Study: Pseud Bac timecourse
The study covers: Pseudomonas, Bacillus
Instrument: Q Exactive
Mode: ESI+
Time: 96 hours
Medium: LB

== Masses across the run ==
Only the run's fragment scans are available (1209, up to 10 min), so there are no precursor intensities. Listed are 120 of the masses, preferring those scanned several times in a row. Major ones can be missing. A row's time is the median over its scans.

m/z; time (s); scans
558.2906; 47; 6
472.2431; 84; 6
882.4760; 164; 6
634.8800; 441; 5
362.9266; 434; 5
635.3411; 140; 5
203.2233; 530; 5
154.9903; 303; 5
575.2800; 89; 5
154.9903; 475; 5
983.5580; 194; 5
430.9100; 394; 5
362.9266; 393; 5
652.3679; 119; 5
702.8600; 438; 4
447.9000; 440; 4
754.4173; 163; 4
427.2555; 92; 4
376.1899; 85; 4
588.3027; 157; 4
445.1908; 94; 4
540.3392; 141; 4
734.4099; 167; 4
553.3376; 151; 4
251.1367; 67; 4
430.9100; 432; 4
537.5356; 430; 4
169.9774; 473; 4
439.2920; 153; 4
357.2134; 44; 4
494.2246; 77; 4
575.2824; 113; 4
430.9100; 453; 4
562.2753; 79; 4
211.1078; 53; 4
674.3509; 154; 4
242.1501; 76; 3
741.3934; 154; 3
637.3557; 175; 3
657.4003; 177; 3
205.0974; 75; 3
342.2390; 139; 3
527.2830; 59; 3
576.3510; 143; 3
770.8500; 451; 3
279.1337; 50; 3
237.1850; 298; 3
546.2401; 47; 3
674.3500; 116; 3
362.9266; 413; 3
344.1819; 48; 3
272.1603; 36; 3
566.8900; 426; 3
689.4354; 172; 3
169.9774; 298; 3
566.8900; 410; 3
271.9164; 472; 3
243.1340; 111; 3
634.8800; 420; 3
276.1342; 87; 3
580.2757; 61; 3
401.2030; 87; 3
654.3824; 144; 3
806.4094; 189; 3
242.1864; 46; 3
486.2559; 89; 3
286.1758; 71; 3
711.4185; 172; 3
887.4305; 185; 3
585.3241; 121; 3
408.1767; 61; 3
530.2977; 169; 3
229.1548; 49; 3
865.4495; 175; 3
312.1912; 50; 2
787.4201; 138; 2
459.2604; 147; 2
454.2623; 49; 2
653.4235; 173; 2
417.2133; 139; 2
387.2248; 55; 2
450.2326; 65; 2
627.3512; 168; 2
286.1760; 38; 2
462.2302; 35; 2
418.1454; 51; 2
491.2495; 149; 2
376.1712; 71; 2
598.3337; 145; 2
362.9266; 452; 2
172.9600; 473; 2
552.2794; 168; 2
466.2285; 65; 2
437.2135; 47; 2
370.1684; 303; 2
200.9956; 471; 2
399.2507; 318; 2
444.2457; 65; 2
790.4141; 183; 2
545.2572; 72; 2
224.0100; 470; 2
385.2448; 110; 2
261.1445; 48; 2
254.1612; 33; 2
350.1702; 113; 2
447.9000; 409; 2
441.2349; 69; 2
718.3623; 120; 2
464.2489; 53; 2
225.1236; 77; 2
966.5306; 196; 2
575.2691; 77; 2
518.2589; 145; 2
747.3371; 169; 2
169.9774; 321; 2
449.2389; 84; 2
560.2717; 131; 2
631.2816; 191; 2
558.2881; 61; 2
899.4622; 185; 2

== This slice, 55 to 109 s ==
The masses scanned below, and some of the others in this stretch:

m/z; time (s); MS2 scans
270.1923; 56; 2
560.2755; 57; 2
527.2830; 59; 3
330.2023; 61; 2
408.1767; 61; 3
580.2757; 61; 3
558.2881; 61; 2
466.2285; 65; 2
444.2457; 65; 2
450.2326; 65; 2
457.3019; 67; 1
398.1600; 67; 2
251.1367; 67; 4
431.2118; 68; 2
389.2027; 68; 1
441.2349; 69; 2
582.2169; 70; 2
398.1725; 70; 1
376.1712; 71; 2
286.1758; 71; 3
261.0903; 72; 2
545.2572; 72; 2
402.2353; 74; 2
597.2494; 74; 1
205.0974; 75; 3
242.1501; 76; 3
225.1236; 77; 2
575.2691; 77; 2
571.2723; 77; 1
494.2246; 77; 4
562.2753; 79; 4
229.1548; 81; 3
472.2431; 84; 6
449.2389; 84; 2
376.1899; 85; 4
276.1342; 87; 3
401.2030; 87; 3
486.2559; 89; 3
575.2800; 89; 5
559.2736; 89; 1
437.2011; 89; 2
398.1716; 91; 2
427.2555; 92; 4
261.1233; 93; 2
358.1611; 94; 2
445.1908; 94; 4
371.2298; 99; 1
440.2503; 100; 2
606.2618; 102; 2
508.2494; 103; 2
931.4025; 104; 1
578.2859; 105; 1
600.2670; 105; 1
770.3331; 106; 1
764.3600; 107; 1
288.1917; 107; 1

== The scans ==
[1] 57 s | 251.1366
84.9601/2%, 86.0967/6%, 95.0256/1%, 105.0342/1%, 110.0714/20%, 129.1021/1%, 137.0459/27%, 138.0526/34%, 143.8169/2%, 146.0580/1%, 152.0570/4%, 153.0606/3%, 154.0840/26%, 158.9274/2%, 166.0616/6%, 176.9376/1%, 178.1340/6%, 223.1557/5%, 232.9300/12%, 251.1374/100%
Composition C11H20N2NaO3+; not identified further. Another ion of the same compound would help confirm this.

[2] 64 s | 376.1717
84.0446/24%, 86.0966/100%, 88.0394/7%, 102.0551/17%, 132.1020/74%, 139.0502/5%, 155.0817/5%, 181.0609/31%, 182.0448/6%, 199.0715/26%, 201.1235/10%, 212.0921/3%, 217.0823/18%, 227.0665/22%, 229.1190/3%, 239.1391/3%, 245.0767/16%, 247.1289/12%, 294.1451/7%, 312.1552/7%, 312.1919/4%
[M+H]+ of C15H25N3O8; a weak lead is Glu-Asp-Ile, CCC(C)C(NC(=O)C(CC(=O)O)NC(=O)C(N)CCC(=O)O)C(=O)O or something close to it. (p = 0.52). Class: Polypeptides.
Possible structures for C15H25N3O8 [M+H]+ (probability): Glu-Asp-Ile, CCC(C)C(NC(=O)C(CC(=O)O)NC(=O)C(N)CCC(=O)O)C(=O)O 0.28 | Glu-Asp-Leu, CC(C)CC(NC(=O)C(CC(=O)O)NC(=O)C(N)CCC(=O)O)C(=O)O 0.05 | something else 0.67
Fragment ions: 312.1552 = C14H22N3O5+ | 294.1451 = C14H20N3O4+ | 247.1289 = C10H19N2O5+ | 245.0767 = C9H13N2O6+ | 227.0665 = C9H11N2O5+ | 217.0823 = C8H13N2O5+ | 201.1235 = C9H17N2O3+ | 199.0715 = C8H11N2O4+ | 182.0448 = C8H8NO4+ | 181.0609 = C8H9N2O3+ | 155.0817 = C7H11N2O2+ | 139.0502 = C6H7N2O2+ | 132.1020 = C6H14NO2+ | 102.0551 = C4H8NO2+ | 88.0394 = C3H6NO2+ | 86.0966 = C5H12N+ | 84.0446 = C4H6NO+

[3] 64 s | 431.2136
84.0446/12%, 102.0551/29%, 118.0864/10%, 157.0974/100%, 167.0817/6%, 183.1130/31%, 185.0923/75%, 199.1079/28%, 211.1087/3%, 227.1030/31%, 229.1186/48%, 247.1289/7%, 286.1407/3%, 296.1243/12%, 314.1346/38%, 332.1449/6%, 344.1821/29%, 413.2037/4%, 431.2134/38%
C18H31N4O8+; most likely C18H30N4O8 as [M+H]+. No structure assigned. (p = 0.98). Class: Polypeptides.
Possible structures for C18H30N4O8 [M+H]+ (probability): CC(C)C(NC(=O)C(CCC(=O)O)NC(=O)C1CCCN1C(=O)C(N)CO)C(=O)O (in silico) 0.22 | something else 0.78
Fragment ions: 431.2134 = precursor | 413.2037 = C18H29N4O7+ | 344.1821 = C15H26N3O6+ | 332.1449 = C13H22N3O7+ | 314.1346 = C13H20N3O6+ | 296.1243 = C13H18N3O5+ | 247.1289 = C10H19N2O5+ | 229.1186 = C10H17N2O4+ | 227.1030 = C10H15N2O4+ | 199.1079 = C9H15N2O3+ | 185.0923 = C8H13N2O3+ | 183.1130 = C9H15N2O2+ | 167.0817 = C8H11N2O2+ | 157.0974 = C7H13N2O2+ | 118.0864 = C5H12NO2+ | 102.0551 = C4H8NO2+ | 84.0446 = C4H6NO+

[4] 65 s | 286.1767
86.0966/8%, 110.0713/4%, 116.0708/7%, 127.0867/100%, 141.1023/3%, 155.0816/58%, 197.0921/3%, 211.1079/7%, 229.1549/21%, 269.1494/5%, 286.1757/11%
C13H24N3O4+; most likely C13H23N3O4 as [M+H]+. No structure assigned. (p = 0.98).
Possible structures for C13H23N3O4 [M+H]+ (probability): Gly-Pro-Leu, CC(C)CC(NC(=O)C1CCCN1C(=O)CN)C(=O)O 0.23 | Gly-Pro-Ile, CCC(C)C(NC(=O)C1CCCN1C(=O)CN)C(=O)O 0.19 | something else 0.58
Fragment ions: 286.1757 = precursor | 269.1494 = C13H21N2O4+ | 229.1549 = C11H21N2O3+ | 211.1079 = C10H15N2O3+ | 155.0816 = C7H11N2O2+ | 127.0867 = C6H11N2O+ | 116.0708 = C5H10NO2+ | 110.0713 = C5H8N3+ | 86.0966 = C5H12N+

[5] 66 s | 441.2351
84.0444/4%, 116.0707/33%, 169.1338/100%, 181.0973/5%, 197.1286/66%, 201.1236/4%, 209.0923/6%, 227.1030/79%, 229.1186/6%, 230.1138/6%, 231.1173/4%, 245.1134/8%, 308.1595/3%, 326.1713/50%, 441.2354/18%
C20H33N4O7+; most likely C20H32N4O7 as [M+H]+. No structure assigned. (p = 1.00). Class: Polypeptides.
Possible structures for C20H32N4O7 [M+H]+ (probability): CC(C)C(NC(=O)C1CCCN1)C(=O)NC(CCC(=O)O)C(=O)N1CCCC1C(=O)O (in silico) 0.22 | something else 0.78
Fragment ions: 441.2354 = precursor | 326.1713 = C15H24N3O5+ | 245.1134 = C10H17N2O5+ | 231.1173 = C18H15+ | 230.1138 = C9H16N3O4+ | 229.1186 = C10H17N2O4+ | 227.1030 = C10H15N2O4+ | 209.0923 = C10H13N2O3+ | 197.1286 = C10H17N2O2+ | 181.0973 = C9H13N2O2+ | 169.1338 = C9H17N2O+ | 116.0707 = C5H10NO2+ | 84.0444 = C4H6NO+

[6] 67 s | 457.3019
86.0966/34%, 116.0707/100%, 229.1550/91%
Composition C22H41N4O6+; not identified further. (p = 0.98). Class: Carboxylic acids and derivatives.
Fragment ions: 229.1550 = C11H21N2O3+ | 116.0707 = C5H10NO2+ | 86.0966 = C5H12N+

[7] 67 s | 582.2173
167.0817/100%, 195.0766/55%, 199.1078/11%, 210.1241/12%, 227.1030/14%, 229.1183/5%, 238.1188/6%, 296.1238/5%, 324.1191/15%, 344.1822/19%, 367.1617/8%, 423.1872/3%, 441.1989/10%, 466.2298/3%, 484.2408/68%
C21H37N5O12P+; most likely C21H36N5O12P as [M+H]+. No structure assigned. (p = 0.93).
Fragment ions: 484.2408 = C21H34N5O8+ | 441.1989 = C19H29N4O8+ | 324.1191 = C14H18N3O6+ | 296.1238 = C13H18N3O5+ | 238.1188 = C11H16N3O3+ | 229.1183 = C10H17N2O4+ | 227.1030 = C10H15N2O4+ | 210.1241 = C10H16N3O2+ | 199.1078 = C9H15N2O3+ | 195.0766 = C9H11N2O3+ | 167.0817 = C8H11N2O2+

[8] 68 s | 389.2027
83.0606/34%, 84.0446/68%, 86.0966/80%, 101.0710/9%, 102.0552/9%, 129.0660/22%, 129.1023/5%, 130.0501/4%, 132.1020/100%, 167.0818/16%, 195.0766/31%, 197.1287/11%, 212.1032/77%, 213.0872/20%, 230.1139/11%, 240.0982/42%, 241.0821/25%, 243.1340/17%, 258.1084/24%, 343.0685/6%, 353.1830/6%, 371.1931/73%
C16H29N4O7+; most likely C16H28N4O7 as [M+H]+. No structure assigned. (p = 0.98).
Possible structures for C16H28N4O7 [M+H]+ (probability): Gln-Glu-Leu, CC(C)CC(NC(=O)C(CCC(=O)O)NC(=O)C(N)CCC(N)=O)C(=O)O 0.34 | Gln-Glu-Ile, CCC(C)C(NC(=O)C(CCC(=O)O)NC(=O)C(N)CCC(N)=O)C(=O)O 0.09 | Glu-Gln-Leu, CC(C)CC(NC(=O)C(CCC(N)=O)NC(=O)C(N)CCC(=O)O)C(=O)O 0.08 | something else 0.49
Fragment ions: 371.1931 = C16H27N4O6+ | 353.1830 = C16H25N4O5+ | 258.1084 = C10H16N3O5+ | 243.1340 = C11H19N2O4+ | 241.0821 = C10H13N2O5+ | 240.0982 = C10H14N3O4+ | 230.1139 = C9H16N3O4+ | 213.0872 = C9H13N2O4+ | 212.1032 = C9H14N3O3+ | 197.1287 = C10H17N2O2+ | 195.0766 = C9H11N2O3+ | 167.0818 = C8H11N2O2+ | 132.1020 = C6H14NO2+ | 130.0501 = C5H8NO3+ | 129.1023 = C6H13N2O+ | 129.0660 = C5H9N2O2+ | 102.0552 = C4H8NO2+ | 101.0710 = C4H9N2O+ | 86.0966 = C5H12N+ | 84.0446 = C4H6NO+ | 83.0606 = C4H7N2+

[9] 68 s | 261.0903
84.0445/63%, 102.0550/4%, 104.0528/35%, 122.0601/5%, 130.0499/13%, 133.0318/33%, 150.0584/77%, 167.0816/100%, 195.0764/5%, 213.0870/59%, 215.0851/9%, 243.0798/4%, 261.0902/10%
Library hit: PyroGlu-Met; C10H16N2O4S; [M+H]+; CSCCC(NC(=O)C1CCC(=O)N1)C(=O)O. A positional isomer or stereoisomer could give the same spectrum.
Fragment ions: 261.0902 = precursor | 243.0798 = C10H15N2O3S+ | 215.0851 = C9H15N2O2S+ | 213.0870 = C9H13N2O4+ | 195.0764 = C9H11N2O3+ | 167.0816 = C8H11N2O2+ | 150.0584 = C5H12NO2S+ from *NC(CCSC)C(=O)O | 133.0318 = C5H9O2S+ from *C(CCSC)C(=O)O | 130.0499 = C5H8NO3+ | 122.0601 = C7H8NO+ | 104.0528 = C4H10NS+ | 102.0550 = C4H8NO2+ | 84.0445 = C4H6NO+ from *C1CCC(=O)N1

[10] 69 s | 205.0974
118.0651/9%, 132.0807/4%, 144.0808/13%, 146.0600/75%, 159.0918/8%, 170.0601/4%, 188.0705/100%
[M+H]+, C11H12N2O2, NC(Cc1c[nH]c2ccccc12)C(=O)O, Tryptophan [level 2] Alternative with the same formula: O=C(O)CNCc1c[nH]c2ccccc12.
Fragment ions: 188.0705 = C11H10NO2+ | 170.0601 = C11H8NO+ | 159.0918 = C10H11N2+ | 146.0600 = C9H8NO+ | 144.0808 = C10H10N+ | 132.0807 = C9H10N+ | 118.0651 = C8H8N+

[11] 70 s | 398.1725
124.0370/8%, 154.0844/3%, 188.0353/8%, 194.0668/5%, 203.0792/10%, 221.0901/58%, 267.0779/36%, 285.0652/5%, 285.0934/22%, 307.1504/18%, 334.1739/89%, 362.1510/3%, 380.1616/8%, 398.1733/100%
C16H29N3NaO5S+; most likely C16H29N3O5S as [M+Na]+. No structure assigned. (p = 0.98).
Possible structures for C16H29N3O5S [M+Na]+ (probability): CC(C)CC(NC(=O)C1CCCN1C(=O)C(N)CCS(C)=O)C(=O)O (in silico) 0.09 | CCC(C)C(NC(=O)C1CCCN1C(=O)C(N)CCS(C)=O)C(=O)O (in silico) 0.07 | something else 0.84
Fragment ions: 398.1733 = precursor | 380.1616 = C16H27N3NaO4S+ | 334.1739 = C15H25N3NaO4+ | 267.0779 = C10H16N2NaO3S+ | 221.0901 = C9H14N2NaO3+ | 203.0792 = C9H12N2NaO2+ | 124.0370 = C4H7NNaO2+

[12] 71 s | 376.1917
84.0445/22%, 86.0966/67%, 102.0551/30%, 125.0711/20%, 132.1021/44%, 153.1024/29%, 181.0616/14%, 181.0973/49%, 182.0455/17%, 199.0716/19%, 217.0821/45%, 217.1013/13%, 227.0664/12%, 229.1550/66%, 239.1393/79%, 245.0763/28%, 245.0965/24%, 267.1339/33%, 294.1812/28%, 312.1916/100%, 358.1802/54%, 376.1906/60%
Ion formula probably C16H30N3O5S+. (p = 0.76).
Fragment ions: 376.1906 = precursor | 358.1802 = C16H28N3O4S+ | 312.1916 = C15H26N3O4+ | 294.1812 = C15H24N3O3+ | 267.1339 = C13H19N2O4+ | 245.0965 = C10H17N2O3S+ | 239.1393 = C12H19N2O3+ | 229.1550 = C11H21N2O3+ | 227.0664 = C9H11N2O5+ | 217.1013 = C9H17N2O2S+ | 217.0821 = C8H13N2O5+ | 199.0716 = C8H11N2O4+ | 182.0455 = C8H8NO4+ | 181.0973 = C9H13N2O2+ | 181.0616 = C8H9N2O3+ | 153.1024 = C8H13N2O+ | 132.1021 = C6H14NO2+ | 125.0711 = C6H9N2O+ | 102.0551 = C4H8NO2+ | 86.0966 = C5H12N+ | 84.0445 = C4H6NO+

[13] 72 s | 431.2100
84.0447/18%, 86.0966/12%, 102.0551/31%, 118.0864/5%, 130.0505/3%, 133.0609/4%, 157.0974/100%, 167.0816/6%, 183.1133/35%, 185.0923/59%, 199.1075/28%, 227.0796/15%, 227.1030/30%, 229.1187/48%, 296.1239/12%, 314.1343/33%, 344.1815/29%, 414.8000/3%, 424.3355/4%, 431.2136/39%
Fragments with one fitting formula: 167.0816 C8H11N2O2+, 157.0974 C7H13N2O2+, 118.0864 C5H12NO2+, 102.0551 C4H8NO2+, 86.0966 C5H12N+, 84.0447 C4H6NO+. Commonly read as 84.0447 (glutamate or glutamine fragment), though other structures fit. No formula scored well. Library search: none.

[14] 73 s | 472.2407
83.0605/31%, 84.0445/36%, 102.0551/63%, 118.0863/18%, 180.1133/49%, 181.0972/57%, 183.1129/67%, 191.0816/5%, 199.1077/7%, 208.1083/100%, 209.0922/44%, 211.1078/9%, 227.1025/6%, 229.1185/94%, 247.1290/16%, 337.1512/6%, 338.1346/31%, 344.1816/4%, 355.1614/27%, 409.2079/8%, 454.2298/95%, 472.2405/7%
C20H34N5O8+; most likely C20H33N5O8 as [M+H]+. No structure assigned. (p = 0.72).
Possible structures for C20H33N5O8 [M+H]+ (probability): CC(C)C(NC(=O)C(CCC(=O)O)NC(=O)C1CCCN1C(=O)C(N)CCC(N)=O)C(=O)O (in silico) 0.13 | CC(C)C(NC(=O)C(CCC(=O)O)NC(=O)C(CCC(N)=O)NC(=O)C1CCCN1)C(=O)O (in silico) 0.03 | something else 0.84
Fragment ions: 472.2405 = precursor | 454.2298 = C20H32N5O7+ | 409.2079 = C19H29N4O6+ | 355.1614 = C15H23N4O6+ | 344.1816 = C15H26N3O6+ | 338.1346 = C15H20N3O6+ | 337.1512 = C15H21N4O5+ | 247.1290 = C10H19N2O5+ | 229.1185 = C10H17N2O4+ | 227.1025 = C10H15N2O4+ | 211.1078 = C10H15N2O3+ | 209.0922 = C10H13N2O3+ | 208.1083 = C10H14N3O2+ | 199.1077 = C9H15N2O3+ | 191.0816 = C10H11N2O2+ | 183.1129 = C9H15N2O2+ | 181.0972 = C9H13N2O2+ | 180.1133 = C9H14N3O+ | 118.0863 = C5H12NO2+ | 102.0551 = C4H8NO2+ | 84.0445 = C4H6NO+ | 83.0605 = C4H7N2+

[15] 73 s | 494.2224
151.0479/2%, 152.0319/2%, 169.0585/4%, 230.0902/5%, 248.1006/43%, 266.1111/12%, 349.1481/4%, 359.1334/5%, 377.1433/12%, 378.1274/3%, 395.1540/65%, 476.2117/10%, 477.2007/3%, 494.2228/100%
C20H33N5NaO8+; most likely C20H33N5O8 as [M+Na]+. No structure assigned. (p = 0.82).
Fragment ions: 494.2228 = precursor | 476.2117 = C20H31N5NaO7+ | 395.1540 = C15H24N4NaO7+ | 378.1274 = C15H21N3NaO7+ | 377.1433 = C15H22N4NaO6+ | 359.1334 = C15H20N4NaO5+ | 349.1481 = C14H22N4NaO5+ | 266.1111 = C10H17N3NaO4+ | 248.1006 = C10H15N3NaO3+ | 230.0902 = C10H13N3NaO2+ | 169.0585 = C5H10N2NaO3+

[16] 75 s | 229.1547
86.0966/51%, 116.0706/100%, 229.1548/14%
[M+H]+ of C11H20N2O3; a weak lead is H-Ile-Pro-OH, CCC(C)C(N)C(=O)N1CCCC1C(=O)O or something close to it. (p = 0.67).
Possible structures for C11H20N2O3 [M+H]+ (probability): H-Ile-Pro-OH, CCC(C)C(N)C(=O)N1CCCC1C(=O)O 0.46 | Leucylproline, CC(C)CC(N)C(=O)N1CCCC1C(=O)O 0.23 | something else 0.31
Fragment ions: 229.1548 = precursor | 116.0706 = C5H10NO2+ | 86.0966 = C5H12N+

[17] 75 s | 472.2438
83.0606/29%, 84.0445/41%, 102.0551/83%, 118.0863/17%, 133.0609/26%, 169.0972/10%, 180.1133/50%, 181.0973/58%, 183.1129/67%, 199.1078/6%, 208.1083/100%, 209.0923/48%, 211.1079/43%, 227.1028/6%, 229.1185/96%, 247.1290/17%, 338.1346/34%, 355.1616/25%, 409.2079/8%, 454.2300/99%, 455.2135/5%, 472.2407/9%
Fragments with one fitting formula: 169.0972 C8H13N2O2+, 118.0863 C5H12NO2+, 102.0551 C4H8NO2+, 84.0445 C4H6NO+, 83.0606 C4H7N2+. Commonly read as 84.0445 (glutamate or glutamine fragment), though other structures fit. No formula scored well. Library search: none.

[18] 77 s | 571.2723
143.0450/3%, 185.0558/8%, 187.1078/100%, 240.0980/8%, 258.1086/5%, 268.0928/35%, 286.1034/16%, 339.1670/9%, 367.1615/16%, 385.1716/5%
C24H39N6O10+; most likely C24H38N6O10 as [M+H]+. No structure assigned. (p = 0.83).
Fragment ions: 385.1716 = C16H25N4O7+ | 339.1670 = C15H23N4O5+ | 286.1034 = C11H16N3O6+ | 268.0928 = C11H14N3O5+ | 258.1086 = C10H16N3O5+ | 240.0980 = C10H14N3O4+ | 187.1078 = C8H15N2O3+ | 185.0558 = C7H9N2O4+

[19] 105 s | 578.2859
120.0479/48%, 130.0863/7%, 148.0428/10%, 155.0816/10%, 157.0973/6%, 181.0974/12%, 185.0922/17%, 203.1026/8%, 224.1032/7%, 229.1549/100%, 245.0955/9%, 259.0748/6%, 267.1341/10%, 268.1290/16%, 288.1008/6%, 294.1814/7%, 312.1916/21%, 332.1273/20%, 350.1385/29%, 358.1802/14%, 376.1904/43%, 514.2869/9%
Ion formula probably C24H44N5O9S+. (p = 0.59).
Fragment ions: 514.2869 = C23H40N5O8+ | 376.1904 = C16H30N3O5S+ | 358.1802 = C16H28N3O4S+ | 350.1385 = C13H24N3O6S+ | 332.1273 = C13H22N3O5S+ | 312.1916 = C15H26N3O4+ | 294.1814 = C15H24N3O3+ | 268.1290 = C12H18N3O4+ | 267.1341 = C13H19N2O4+ | 229.1549 = C11H21N2O3+ | 224.1032 = C10H14N3O3+ | 203.1026 = C8H15N2O4+ | 185.0922 = C8H13N2O3+ | 181.0974 = C9H13N2O2+ | 157.0973 = C7H13N2O2+ | 155.0816 = C7H11N2O2+ | 148.0428 = C5H10NO2S+ | 130.0863 = C6H12NO2+ | 120.0479 = C4H10NOS+

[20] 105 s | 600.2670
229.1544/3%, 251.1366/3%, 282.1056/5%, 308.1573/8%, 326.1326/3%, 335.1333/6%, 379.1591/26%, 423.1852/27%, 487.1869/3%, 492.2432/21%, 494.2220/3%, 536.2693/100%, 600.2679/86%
C24H43N5NaO9S+; most likely C24H43N5O9S as [M+Na]+. No structure assigned. Another ion of the same compound would help confirm this. (p = 0.78).
Fragment ions: 600.2679 = precursor | 536.2693 = C23H39N5NaO8+ | 492.2432 = C21H35N5NaO7+

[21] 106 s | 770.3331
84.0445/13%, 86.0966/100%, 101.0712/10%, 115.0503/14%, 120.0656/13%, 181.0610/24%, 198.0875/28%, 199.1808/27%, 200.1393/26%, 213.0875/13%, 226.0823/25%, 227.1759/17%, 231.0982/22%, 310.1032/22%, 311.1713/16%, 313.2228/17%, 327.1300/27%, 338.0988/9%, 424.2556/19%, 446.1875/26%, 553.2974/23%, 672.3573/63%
C29H53N7O15P+; most likely C29H52N7O15P as [M+H]+. No structure assigned. (p = 0.81).
Fragment ions: 672.3573 = C29H50N7O11+ | 313.2228 = C15H29N4O3+ | 227.1759 = C12H23N2O2+ | 226.0823 = C9H12N3O4+ | 199.1808 = C11H23N2O+ | 198.0875 = C8H12N3O3+ | 181.0610 = C8H9N2O3+ | 120.0656 = C4H10NO3+ | 115.0503 = C4H7N2O2+ | 101.0712 = C4H9N2O+ | 86.0966 = C5H12N+ | 84.0445 = C4H6NO+

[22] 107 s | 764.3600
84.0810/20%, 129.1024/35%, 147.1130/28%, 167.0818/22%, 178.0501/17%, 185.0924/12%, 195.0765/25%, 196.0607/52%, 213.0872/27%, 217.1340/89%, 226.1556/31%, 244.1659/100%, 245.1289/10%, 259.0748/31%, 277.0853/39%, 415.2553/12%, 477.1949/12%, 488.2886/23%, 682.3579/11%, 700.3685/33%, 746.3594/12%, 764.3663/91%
Fragments with one fitting formula: 167.0818 C8H11N2O2+, 147.1130 C6H15N2O2+, 129.1024 C6H13N2O+, 84.0810 C5H10N+. Commonly read as 84.0810 (lysine or pipecolate immonium), though other structures fit. No formula scored well. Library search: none.

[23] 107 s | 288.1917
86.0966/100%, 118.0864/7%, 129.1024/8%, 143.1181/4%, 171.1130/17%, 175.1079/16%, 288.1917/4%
[M+H]+ of C13H25N3O4; a weak lead is Ile-Gly-Val, CCC(C)C(N)C(=O)NCC(=O)NC(C(=O)O)C(C)C or something close to it. (p = 0.57).
Fragment ions: 288.1917 = precursor | 175.1079 = C7H15N2O3+ | 171.1130 = C8H15N2O2+ | 143.1181 = C7H15N2O+ | 129.1024 = C6H13N2O+ | 118.0864 = C5H12NO2+ | 86.0966 = C5H12N+

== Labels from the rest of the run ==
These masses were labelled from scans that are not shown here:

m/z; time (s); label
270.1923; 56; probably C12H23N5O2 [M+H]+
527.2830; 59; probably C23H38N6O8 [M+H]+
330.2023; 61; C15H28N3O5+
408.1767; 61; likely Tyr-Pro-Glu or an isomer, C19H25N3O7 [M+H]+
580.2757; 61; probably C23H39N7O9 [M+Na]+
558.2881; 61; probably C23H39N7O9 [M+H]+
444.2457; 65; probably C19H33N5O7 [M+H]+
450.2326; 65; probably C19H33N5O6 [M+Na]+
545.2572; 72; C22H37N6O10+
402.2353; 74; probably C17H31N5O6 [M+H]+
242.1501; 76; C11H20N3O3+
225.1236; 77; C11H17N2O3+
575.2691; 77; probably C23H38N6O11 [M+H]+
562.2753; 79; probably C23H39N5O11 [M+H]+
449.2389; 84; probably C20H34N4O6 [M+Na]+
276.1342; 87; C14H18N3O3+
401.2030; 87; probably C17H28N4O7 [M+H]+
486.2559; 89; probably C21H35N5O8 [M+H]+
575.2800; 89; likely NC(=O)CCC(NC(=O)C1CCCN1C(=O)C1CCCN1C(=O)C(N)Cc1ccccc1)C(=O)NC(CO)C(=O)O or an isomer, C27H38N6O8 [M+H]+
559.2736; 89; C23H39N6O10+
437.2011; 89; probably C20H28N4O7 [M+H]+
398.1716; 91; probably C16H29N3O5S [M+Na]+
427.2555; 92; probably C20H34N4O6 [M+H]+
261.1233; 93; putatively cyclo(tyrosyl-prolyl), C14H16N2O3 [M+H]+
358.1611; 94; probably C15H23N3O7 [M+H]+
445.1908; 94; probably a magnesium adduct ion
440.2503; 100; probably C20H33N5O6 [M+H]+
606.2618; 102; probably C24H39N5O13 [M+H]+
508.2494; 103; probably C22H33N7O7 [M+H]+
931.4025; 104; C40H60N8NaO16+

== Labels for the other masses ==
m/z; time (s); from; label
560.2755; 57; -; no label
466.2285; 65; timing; probably [M+Na]+ of the molecule that gives 444.2457 (C19H33N5O7)
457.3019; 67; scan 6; C22H41N4O6+
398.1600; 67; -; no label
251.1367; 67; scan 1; probably C11H20N2NaO3+
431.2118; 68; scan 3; probably C18H30N4O8 [M+H]+
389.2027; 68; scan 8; probably C16H28N4O7 [M+H]+
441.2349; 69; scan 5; probably C20H32N4O7 [M+H]+
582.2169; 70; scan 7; probably C21H36N5O12P [M+H]+
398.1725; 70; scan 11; probably C16H29N3O5S [M+Na]+
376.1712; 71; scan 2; tentatively Glu-Asp-Ile or an isomer, C15H25N3O8 [M+H]+
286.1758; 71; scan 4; probably C13H23N3O4 [M+H]+
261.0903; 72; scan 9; putatively PyroGlu-Met, C10H16N2O4S [M+H]+
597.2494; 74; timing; probably [M+Na]+ of the molecule that gives 575.2691 (C23H38N6O11)
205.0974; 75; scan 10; putatively Tryptophan or an isomer, C11H12N2O2 [M+H]+
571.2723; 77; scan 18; probably C24H38N6O10 [M+H]+
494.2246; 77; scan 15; probably C20H33N5O8 [M+Na]+
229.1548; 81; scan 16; tentatively H-Ile-Pro-OH or an isomer, C11H20N2O3 [M+H]+
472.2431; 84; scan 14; probably C20H33N5O8 [M+H]+
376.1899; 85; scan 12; tentatively C16H30N3O5S+
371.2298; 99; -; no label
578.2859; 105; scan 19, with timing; probably [M+H]+ of the molecule that gives 600.2670 (C24H43N5O9S)
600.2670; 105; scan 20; probably C24H43N5O9S [M+Na]+
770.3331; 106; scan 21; probably C29H52N7O15P [M+H]+
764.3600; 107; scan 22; no label
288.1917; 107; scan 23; tentatively Ile-Gly-Val or an isomer, C13H25N3O4 [M+H]+

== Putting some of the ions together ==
- At 65 s, 2 masses probably come from one molecule, C19H33N5O7: 444.2457 [M+H]+ and 466.2285 [M+Na]+.
- At 77 s, 2 masses probably come from one molecule, C23H38N6O11: 575.2691 [M+H]+ and 597.2494 [M+Na]+.
- At 105 s, 2 masses probably come from one molecule, C24H43N5O9S: 600.2670 [M+Na]+ and 578.2859 [M+H]+.